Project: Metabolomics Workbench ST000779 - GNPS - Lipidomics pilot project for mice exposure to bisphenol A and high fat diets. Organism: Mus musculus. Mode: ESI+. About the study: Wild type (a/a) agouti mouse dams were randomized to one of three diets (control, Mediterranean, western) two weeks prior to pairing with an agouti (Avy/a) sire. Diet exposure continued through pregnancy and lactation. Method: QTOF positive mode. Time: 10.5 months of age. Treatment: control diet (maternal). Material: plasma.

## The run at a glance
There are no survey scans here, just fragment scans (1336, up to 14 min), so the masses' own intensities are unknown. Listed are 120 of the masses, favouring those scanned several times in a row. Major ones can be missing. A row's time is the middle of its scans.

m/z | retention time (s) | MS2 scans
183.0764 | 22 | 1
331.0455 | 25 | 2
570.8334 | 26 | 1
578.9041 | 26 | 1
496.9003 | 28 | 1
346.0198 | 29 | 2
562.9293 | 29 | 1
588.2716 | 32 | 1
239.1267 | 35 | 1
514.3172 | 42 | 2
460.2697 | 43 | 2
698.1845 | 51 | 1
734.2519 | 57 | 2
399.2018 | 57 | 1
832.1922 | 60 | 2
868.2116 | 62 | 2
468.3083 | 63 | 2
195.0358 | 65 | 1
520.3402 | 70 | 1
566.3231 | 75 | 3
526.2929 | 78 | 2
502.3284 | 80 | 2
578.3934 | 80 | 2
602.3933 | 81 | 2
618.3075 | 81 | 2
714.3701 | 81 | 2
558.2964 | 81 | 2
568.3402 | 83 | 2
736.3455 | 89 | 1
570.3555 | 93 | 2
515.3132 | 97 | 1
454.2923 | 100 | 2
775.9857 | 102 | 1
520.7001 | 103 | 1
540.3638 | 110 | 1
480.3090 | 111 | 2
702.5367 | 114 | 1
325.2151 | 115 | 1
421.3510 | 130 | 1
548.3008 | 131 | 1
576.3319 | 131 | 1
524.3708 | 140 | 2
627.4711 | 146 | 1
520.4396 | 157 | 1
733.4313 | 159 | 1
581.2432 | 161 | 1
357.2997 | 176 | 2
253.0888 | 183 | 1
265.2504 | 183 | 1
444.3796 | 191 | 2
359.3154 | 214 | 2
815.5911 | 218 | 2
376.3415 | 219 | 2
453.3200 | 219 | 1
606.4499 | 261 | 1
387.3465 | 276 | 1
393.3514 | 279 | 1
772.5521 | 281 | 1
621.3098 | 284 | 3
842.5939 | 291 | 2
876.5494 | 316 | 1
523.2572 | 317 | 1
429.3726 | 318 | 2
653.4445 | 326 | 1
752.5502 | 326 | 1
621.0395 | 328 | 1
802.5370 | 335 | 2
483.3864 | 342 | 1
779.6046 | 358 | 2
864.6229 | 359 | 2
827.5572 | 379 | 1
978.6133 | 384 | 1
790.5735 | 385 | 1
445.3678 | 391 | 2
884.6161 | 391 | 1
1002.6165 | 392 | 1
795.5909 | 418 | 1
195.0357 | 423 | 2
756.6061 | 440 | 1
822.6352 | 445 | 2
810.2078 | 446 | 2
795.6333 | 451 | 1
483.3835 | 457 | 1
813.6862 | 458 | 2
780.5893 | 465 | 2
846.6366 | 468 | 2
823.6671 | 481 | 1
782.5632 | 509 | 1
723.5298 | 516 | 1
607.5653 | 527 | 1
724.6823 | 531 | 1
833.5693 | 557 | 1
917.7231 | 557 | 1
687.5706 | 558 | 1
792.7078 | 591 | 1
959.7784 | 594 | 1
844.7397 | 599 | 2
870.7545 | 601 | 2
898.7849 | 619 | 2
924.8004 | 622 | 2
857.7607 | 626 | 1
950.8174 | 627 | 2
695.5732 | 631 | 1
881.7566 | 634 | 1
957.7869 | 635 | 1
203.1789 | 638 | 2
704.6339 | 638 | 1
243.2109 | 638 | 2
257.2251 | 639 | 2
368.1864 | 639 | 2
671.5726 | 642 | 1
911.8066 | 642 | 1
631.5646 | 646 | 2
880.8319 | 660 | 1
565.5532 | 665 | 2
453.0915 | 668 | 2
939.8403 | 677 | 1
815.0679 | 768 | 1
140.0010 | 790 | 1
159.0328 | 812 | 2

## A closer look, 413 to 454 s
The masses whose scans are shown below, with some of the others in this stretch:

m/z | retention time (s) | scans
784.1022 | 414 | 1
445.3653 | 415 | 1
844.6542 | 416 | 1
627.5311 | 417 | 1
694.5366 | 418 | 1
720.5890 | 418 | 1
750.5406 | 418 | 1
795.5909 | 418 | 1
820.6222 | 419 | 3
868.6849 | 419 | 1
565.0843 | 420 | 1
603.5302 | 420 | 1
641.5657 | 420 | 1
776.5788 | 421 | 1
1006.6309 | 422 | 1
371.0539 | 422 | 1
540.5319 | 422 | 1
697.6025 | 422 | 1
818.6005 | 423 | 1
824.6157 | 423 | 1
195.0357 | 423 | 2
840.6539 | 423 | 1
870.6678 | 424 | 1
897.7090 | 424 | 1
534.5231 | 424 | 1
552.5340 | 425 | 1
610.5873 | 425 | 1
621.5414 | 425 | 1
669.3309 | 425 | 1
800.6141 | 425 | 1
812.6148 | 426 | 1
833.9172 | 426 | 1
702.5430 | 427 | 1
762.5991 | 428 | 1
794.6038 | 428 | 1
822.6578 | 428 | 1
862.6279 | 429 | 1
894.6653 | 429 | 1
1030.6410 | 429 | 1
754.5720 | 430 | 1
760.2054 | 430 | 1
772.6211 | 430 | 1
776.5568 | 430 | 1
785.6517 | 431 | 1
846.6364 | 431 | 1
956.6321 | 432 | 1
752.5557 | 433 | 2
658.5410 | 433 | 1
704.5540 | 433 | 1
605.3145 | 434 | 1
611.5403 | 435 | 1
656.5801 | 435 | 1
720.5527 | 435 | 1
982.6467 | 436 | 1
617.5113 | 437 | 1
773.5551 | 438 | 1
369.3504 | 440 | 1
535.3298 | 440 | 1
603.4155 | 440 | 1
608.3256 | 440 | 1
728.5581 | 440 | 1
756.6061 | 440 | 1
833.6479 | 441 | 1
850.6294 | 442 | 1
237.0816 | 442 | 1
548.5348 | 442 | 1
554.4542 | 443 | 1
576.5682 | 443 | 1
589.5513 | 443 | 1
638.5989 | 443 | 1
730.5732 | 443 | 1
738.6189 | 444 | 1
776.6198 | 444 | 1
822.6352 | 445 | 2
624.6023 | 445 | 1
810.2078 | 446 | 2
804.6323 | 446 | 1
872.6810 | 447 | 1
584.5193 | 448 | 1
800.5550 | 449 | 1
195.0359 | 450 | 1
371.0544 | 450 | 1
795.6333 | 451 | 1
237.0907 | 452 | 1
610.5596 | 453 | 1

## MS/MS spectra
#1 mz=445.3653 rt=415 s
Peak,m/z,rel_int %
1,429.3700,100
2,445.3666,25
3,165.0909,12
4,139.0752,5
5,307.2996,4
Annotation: Tentative composition C29H49O3+. This scan alone may not settle the call.

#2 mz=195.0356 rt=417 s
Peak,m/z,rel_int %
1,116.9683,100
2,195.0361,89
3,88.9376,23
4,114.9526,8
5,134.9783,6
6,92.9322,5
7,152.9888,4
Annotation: Reads as inorganic or metal-containing ion.

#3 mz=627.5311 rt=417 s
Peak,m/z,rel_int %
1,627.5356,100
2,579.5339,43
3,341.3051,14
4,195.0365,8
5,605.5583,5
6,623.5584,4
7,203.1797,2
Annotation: Tentative composition C39H72NaO4+.

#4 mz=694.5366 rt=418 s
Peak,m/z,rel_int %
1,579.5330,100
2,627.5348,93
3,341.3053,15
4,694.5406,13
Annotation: Tentative composition C37H77NO8P+.

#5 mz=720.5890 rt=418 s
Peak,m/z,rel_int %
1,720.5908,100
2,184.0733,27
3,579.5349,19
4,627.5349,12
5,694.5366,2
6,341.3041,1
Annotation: ether phosphatidylcholine; PC O-32:0; C40H82NO7P; [M+H]+.
Annotated peaks:
184.0733: C5H15NO4P+
579.5349: C37H71O4+
720.5908: C40H83NO7P+ precursor

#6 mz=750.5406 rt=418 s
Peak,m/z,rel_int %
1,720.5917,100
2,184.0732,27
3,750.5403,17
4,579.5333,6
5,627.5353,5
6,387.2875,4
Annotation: Ion formula C43H77NO7P+; adduct and structure open. Some main peaks are unassigned, so the spectrum may be mixed.

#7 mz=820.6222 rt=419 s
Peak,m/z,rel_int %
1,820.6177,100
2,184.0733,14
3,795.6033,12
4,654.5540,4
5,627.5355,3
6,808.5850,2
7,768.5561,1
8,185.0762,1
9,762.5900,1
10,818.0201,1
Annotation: [M+H]+ of PC O-40:6, C48H86NO7P (rule-based lipid annotation).
Annotated peaks:
184.0733: C5H15NO4P+
627.5355: C41H71O4+
820.6177: C48H87NO7P+ precursor

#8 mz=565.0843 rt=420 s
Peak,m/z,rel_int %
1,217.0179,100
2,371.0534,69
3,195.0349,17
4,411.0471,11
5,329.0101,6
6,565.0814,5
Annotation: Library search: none. Tentative formulas, best first: C16H27N2O16P2+, score 0.46.

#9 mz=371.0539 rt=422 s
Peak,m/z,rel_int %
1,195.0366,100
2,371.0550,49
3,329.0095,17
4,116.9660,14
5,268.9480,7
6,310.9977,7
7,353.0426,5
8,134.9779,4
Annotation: Reads as metal adduct ion.

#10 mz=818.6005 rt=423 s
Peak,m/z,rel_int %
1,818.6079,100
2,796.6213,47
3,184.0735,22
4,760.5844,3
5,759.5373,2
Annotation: Tentative composition C48H85NO7P+. This scan alone may not settle the call.

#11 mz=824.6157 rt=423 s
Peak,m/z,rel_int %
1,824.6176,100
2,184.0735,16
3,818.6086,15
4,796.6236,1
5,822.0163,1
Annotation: Ion formula C47H87NO8P+; adduct and structure open.
Annotated peaks:
184.0735: C5H15NO4P+
796.6236: C46H87NO7P+ (CO lost)
824.6176: C47H87NO8P+ precursor

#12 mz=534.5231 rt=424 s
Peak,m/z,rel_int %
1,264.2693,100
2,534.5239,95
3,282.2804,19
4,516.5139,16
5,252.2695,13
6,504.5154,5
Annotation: Ion formula C35H68NO2+; adduct and structure open.
Annotated peaks:
252.2695: C17H34N+
264.2693: C18H34N+
282.2804: C18H36NO+
504.5154: C34H66NO+ (CH2O lost)
516.5139: C35H66NO+ (H2O lost)
534.5239: C35H68NO2+ precursor

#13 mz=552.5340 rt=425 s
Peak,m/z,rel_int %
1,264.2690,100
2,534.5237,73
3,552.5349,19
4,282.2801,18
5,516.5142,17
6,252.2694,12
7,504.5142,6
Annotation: [M+H]+ of Cer 18:1;O2/17:0, C35H69NO3 (rule-based lipid annotation).
Annotated peaks:
252.2694: C17H34N+
264.2690: C18H34N+
282.2801: C18H36NO+
504.5142: C34H66NO+ (CH4O2 lost)
516.5142: C35H66NO+ (2 H2O lost)
534.5237: C35H68NO2+ (H2O lost)
552.5349: C35H70NO3+ precursor

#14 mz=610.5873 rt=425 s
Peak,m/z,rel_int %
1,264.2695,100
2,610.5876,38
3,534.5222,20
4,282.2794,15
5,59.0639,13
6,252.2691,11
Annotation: Reads as inorganic or metal-containing ion. This scan alone may not settle the call.

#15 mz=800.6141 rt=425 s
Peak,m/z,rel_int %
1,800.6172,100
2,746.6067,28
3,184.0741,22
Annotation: C45H87NO8P+; most likely C45H86NO8P as [M+H]+. No structure assigned.
Annotated peaks:
184.0741: C5H15NO4P+
746.6067: C42H85NO7P+ (C3H2O lost)
800.6172: C45H87NO8P+ precursor

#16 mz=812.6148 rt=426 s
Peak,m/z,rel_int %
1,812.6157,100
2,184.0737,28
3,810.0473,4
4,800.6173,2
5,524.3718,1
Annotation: Level 3: PC 38:3 | C46H86NO8P | [M+H]+.
Annotated peaks:
184.0737: C5H15NO4P+
524.3718: C26H55NO7P+
812.6157: C46H87NO8P+ precursor

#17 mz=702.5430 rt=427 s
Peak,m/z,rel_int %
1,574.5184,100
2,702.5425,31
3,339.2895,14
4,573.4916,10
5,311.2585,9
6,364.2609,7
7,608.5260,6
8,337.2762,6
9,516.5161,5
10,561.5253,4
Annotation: Ion formula C39H77NO7P+; adduct and structure open. This scan alone may not settle the call.

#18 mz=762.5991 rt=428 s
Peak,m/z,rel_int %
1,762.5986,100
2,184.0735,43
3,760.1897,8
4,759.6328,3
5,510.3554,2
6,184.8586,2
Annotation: PC 34:0, C42H84NO8P, [M+H]+; phosphatidylcholine by its class-specific fragments.
Annotated peaks:
184.0735: C5H15NO4P+
510.3554: C25H53NO7P+
762.5986: C42H85NO8P+ precursor

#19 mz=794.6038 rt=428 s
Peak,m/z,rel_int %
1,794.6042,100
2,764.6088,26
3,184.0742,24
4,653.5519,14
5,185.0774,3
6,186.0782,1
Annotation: ether phosphatidylcholine; PC O-38:5; C46H84NO7P; [M+H]+.
Annotated peaks:
184.0742: C5H15NO4P+
794.6042: C46H85NO7P+ precursor

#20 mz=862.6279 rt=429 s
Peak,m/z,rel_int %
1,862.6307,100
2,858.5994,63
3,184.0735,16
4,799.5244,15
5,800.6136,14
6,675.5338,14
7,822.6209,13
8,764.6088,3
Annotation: Tentative composition C50H89NO8P+.

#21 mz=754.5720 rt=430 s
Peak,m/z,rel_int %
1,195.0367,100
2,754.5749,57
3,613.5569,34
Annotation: Tentative composition C43H81NO7P+. This scan alone may not settle the call.
Annotated peaks:
613.5569: C41H73O3+
754.5749: C43H81NO7P+ precursor

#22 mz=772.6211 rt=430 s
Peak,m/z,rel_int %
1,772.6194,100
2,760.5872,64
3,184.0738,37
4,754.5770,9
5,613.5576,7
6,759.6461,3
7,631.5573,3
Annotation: Level 3: PC O-36:2 | C44H86NO7P | [M+H]+.
Annotated peaks:
184.0738: C5H15NO4P+
613.5576: C41H73O3+
772.6194: C44H87NO7P+ precursor

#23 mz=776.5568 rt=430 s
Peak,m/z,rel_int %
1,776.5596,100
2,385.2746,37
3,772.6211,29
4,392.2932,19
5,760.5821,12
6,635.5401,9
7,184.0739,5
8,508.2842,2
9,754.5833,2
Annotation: Ion formula C45H79NO7P+; adduct and structure open.
Annotated peaks:
184.0739: C5H15NO4P+
392.2932: C20H43NO4P+
508.2842: C27H43NO6P+
776.5596: C45H79NO7P+ precursor

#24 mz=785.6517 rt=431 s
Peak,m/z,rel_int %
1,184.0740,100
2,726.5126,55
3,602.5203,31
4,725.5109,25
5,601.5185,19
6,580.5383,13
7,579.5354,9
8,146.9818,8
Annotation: Tentative composition C45H90N2O6P+. This scan alone may not settle the call.

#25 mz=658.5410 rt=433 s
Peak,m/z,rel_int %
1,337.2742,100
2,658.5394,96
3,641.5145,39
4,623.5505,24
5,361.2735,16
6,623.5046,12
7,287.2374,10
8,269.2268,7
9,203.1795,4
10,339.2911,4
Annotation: Ion formula C41H72NO5+; adduct and structure open.
Annotated peaks:
203.1795: C15H23+
269.2268: C20H29+
287.2374: C20H31O+
337.2742: C21H37O3+
339.2911: C21H39O3+
361.2735: C23H37O3+
623.5046: C41H67O4+ (H2O + NH3 lost)
641.5145: C41H69O5+ (NH3 lost)
658.5394: C41H72NO5+ precursor

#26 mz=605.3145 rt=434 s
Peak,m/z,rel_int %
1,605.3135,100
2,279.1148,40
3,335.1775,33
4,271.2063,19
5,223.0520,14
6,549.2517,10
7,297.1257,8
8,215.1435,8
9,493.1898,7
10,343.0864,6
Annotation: [M+H]+ of C33H50O6P2. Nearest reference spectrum Bis (2,4-di-tert-butylphenyl) pentaerythritol diphosphite, CC(C)(C)c1ccc(OP2OCC3(CO2)COP(Oc2ccc(C(C)(C)C)cc2C(C)(C)C)OC3)c(C(C)(C)C)c1; the fit is partial, so an isomer is as likely.
Annotated peaks:
215.1435: C15H19O+
223.0520: C11H12O3P+
271.2063: C19H27O+
279.1148: C15H20O3P+
605.3135: C33H51O6P2+ precursor

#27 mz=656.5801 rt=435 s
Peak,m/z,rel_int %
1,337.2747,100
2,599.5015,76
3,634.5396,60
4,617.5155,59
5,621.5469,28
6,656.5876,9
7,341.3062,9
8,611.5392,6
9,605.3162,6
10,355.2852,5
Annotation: Tentative composition C39H78NO6+.

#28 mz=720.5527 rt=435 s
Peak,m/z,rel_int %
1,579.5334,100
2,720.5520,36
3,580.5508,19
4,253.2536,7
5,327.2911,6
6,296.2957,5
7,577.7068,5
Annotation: phosphatidylethanolamine; PE 34:0; C39H78NO8P; [M+H]+.
Annotated peaks:
253.2536: C17H33O+
296.2957: C19H38NO+
327.2911: C20H39O3+
579.5334: C37H71O4+
720.5520: C39H79NO8P+ precursor

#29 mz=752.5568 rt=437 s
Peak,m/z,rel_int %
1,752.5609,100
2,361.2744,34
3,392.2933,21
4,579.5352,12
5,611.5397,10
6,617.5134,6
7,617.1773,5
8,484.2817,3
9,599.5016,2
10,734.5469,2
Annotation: Ion formula C43H79NO7P+; adduct and structure open. Likely class: Glycerophospholipids.
Annotated peaks:
361.2744: C23H37O3+
392.2933: C20H43NO4P+
484.2817: C25H43NO6P+
579.5352: C37H71O4+
611.5397: C41H71O3+
734.5469: C43H77NO6P+ (H2O lost)
752.5609: C43H79NO7P+ precursor

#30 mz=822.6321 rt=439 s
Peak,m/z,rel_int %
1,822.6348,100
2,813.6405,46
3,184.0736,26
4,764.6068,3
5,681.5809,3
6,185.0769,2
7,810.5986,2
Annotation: [M+H]+ of PC O-40:5, C48H88NO7P (rule-based lipid annotation).
Annotated peaks:
184.0736: C5H15NO4P+
822.6348: C48H89NO7P+ precursor

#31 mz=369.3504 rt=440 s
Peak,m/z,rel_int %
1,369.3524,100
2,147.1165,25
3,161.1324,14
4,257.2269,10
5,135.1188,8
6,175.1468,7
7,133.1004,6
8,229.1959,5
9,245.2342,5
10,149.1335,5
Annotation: Ion formula C27H45+; adduct and structure open. Likely class: Steroids and steroid derivatives.
Structure candidates for C27H46O [M+H-H2O]+, most likely first:
Cholesterol, CC(C)CCCC(C)C1CCC2C3CC=C4CC(O)CCC4(C)C3CCC12C: 0.23
CC(C)CCCC(C)C1CCC2C3CC(O)C4=CCCCC4(C)C3CCC12C: 0.06
CC(C)CCCC(C)C1CCC2C3CC(O)C45CC4CCC5(C)C3CCC12C: 0.05
something else: 0.66
Annotated peaks:
147.1165: C11H15+
149.1335: C11H17+
161.1324: C12H17+
229.1959: C17H25+
257.2269: C19H29+
369.3524: C27H45+ precursor

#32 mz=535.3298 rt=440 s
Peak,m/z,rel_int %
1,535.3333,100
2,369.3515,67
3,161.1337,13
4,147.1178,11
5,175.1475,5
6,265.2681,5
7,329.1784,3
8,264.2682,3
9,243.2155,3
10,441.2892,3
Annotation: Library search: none. Formula: undetermined. By mass alone: 161.1337 C12H17+, 147.1178 C11H15+.

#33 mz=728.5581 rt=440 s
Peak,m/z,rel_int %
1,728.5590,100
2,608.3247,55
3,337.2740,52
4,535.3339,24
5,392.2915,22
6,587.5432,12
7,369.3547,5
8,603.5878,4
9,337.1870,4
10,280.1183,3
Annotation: Ion formula C41H79NO7P+; adduct and structure open.
Annotated peaks:
337.2740: C21H37O3+
369.3547: C27H45+
392.2915: C20H43NO4P+
587.5432: C39H71O3+
728.5590: C41H79NO7P+ precursor

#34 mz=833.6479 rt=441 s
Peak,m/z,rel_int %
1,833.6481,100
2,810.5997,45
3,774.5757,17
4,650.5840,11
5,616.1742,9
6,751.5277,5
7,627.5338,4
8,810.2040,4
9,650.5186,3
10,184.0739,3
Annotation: Tentative composition C47H91N2NaO6P+. This scan alone may not settle the call.

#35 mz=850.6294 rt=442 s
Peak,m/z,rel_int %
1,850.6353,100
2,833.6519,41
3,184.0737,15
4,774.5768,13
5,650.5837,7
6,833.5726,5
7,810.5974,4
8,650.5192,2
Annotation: Tentative composition C49H89NO8P+. This scan alone may not settle the call.

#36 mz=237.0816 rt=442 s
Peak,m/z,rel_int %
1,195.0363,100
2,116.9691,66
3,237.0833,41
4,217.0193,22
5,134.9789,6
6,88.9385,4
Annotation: Reads as inorganic or metal-containing ion.

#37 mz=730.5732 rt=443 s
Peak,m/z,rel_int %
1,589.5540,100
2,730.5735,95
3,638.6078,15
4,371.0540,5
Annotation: Tentative composition C41H81NO7P+.
Annotated peaks:
589.5540: C39H73O3+
638.6078: C40H80NO4+ (CHO3P lost)
730.5735: C41H81NO7P+ precursor

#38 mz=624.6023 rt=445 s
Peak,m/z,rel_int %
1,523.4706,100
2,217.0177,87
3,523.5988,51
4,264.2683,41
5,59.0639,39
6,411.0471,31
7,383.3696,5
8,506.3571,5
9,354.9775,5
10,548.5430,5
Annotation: Reads as inorganic or metal-containing ion. This scan alone may not settle the call.

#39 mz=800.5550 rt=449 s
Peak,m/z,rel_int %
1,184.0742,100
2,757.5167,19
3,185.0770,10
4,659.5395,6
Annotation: Ion formula C45H80NNaO7P+; adduct and structure open. This ion alone may not settle the call.
Annotated peaks:
757.5167: C43H75NaO7P+ (C2H5N lost)

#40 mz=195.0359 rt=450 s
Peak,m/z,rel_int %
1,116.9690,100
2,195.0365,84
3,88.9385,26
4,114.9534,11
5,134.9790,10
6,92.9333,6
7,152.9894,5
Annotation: Reads as inorganic or metal-containing ion.

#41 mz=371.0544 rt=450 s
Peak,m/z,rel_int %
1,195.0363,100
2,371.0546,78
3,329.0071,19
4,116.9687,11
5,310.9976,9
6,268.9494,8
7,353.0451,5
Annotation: Reads as metal adduct ion.

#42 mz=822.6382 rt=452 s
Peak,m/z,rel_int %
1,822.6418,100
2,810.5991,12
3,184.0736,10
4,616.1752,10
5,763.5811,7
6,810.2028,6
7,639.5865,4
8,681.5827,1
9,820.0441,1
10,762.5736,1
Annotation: [M+H]+ of PC O-40:5, C48H88NO7P (rule-based lipid annotation).
Annotated peaks:
184.0736: C5H15NO4P+
822.6418: C48H89NO7P+ precursor

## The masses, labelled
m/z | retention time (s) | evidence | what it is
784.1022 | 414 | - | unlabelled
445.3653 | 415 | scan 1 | tentatively C29H49O3+
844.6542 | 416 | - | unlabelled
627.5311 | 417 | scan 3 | tentatively C39H72NaO4+
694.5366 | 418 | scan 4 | tentatively C37H77NO8P+
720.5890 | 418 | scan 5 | PC O-32:0, C40H82NO7P [M+H]+
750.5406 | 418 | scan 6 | probably C43H77NO7P+ (the spectrum may be mixed)
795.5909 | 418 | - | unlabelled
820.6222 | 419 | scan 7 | PC O-40:6, C48H86NO7P [M+H]+
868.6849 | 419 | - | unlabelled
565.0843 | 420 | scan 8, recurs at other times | unlabelled (perhaps background, or a peak's tail)
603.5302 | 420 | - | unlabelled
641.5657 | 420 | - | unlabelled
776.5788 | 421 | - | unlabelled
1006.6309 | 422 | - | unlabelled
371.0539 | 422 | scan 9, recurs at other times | probably a metal adduct ion (perhaps background, or a peak's tail)
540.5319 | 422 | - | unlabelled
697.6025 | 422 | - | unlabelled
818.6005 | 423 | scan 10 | tentatively C48H85NO7P+
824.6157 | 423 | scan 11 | C47H87NO8P+
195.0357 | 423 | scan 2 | probably an inorganic or metal-containing ion
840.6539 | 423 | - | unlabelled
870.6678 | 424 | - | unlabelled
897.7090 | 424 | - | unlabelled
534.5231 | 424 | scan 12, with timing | probably [M+H-H2O]+ of the molecule that gives 552.5340 (Cer 18:1;O2/17:0)
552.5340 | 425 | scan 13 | Cer 18:1;O2/17:0, C35H69NO3 [M+H]+
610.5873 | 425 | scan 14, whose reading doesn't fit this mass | unlabelled
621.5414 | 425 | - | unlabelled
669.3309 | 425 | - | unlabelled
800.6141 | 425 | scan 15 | probably C45H86NO8P [M+H]+
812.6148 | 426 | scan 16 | PC 38:3, C46H86NO8P [M+H]+
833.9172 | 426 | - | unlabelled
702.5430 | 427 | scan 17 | probably C39H77NO7P+
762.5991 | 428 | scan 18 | PC 34:0, C42H84NO8P [M+H]+
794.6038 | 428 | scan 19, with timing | PC O-38:5, C46H84NO7P [M+H]+, though it may just be [M+Na]+ of the molecule that gives 772.6211 (PC O-36:2)
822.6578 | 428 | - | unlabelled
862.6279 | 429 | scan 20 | tentatively C50H89NO8P+
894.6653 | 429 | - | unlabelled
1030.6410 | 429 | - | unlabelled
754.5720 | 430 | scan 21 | tentatively C43H81NO7P+
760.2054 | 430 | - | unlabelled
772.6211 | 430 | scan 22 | PC O-36:2, C44H86NO7P [M+H]+
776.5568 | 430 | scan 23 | C45H79NO7P+
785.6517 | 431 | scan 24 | tentatively C45H90N2O6P+
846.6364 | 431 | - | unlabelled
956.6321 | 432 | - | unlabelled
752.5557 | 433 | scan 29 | C43H79NO7P+
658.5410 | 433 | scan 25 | C41H72NO5+
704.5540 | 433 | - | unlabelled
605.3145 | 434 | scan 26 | tentatively Bis (2,4-di-tert-butylphenyl) pentaerythritol diphosphite or an isomer, C33H50O6P2 [M+H]+, usually a lab contaminant
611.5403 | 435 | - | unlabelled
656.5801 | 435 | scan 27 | tentatively C39H78NO6+
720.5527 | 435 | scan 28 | PE 34:0, C39H78NO8P [M+H]+
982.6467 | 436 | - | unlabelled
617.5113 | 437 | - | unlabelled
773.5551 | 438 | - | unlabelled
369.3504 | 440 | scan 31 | C27H45+
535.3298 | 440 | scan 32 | unlabelled
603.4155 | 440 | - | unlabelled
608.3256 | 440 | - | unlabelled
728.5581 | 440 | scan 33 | C41H79NO7P+
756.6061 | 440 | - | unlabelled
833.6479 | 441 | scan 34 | tentatively C47H91N2NaO6P+
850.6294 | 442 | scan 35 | tentatively C49H89NO8P+
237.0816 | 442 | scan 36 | probably an inorganic or metal-containing ion
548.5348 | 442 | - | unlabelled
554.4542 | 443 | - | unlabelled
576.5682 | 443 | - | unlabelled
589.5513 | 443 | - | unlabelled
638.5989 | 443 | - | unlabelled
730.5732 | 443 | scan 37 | tentatively C41H81NO7P+
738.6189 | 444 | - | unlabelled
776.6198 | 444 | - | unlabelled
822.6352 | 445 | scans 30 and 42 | PC O-40:5, C48H88NO7P [M+H]+
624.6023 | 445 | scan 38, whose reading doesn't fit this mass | unlabelled
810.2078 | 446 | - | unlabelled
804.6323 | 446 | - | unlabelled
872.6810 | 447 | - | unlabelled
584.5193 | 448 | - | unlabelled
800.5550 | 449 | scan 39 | probably C45H80NNaO7P+
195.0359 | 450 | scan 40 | probably an inorganic or metal-containing ion
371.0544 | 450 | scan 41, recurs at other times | probably a metal adduct ion (perhaps background, or a peak's tail)
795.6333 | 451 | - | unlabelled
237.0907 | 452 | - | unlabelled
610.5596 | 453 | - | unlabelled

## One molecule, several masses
- At 425 s, 2 masses probably come from one molecule, Cer 18:1;O2/17:0 (C35H69NO3): 552.5340 [M+H]+ and 534.5231 [M+H-H2O]+.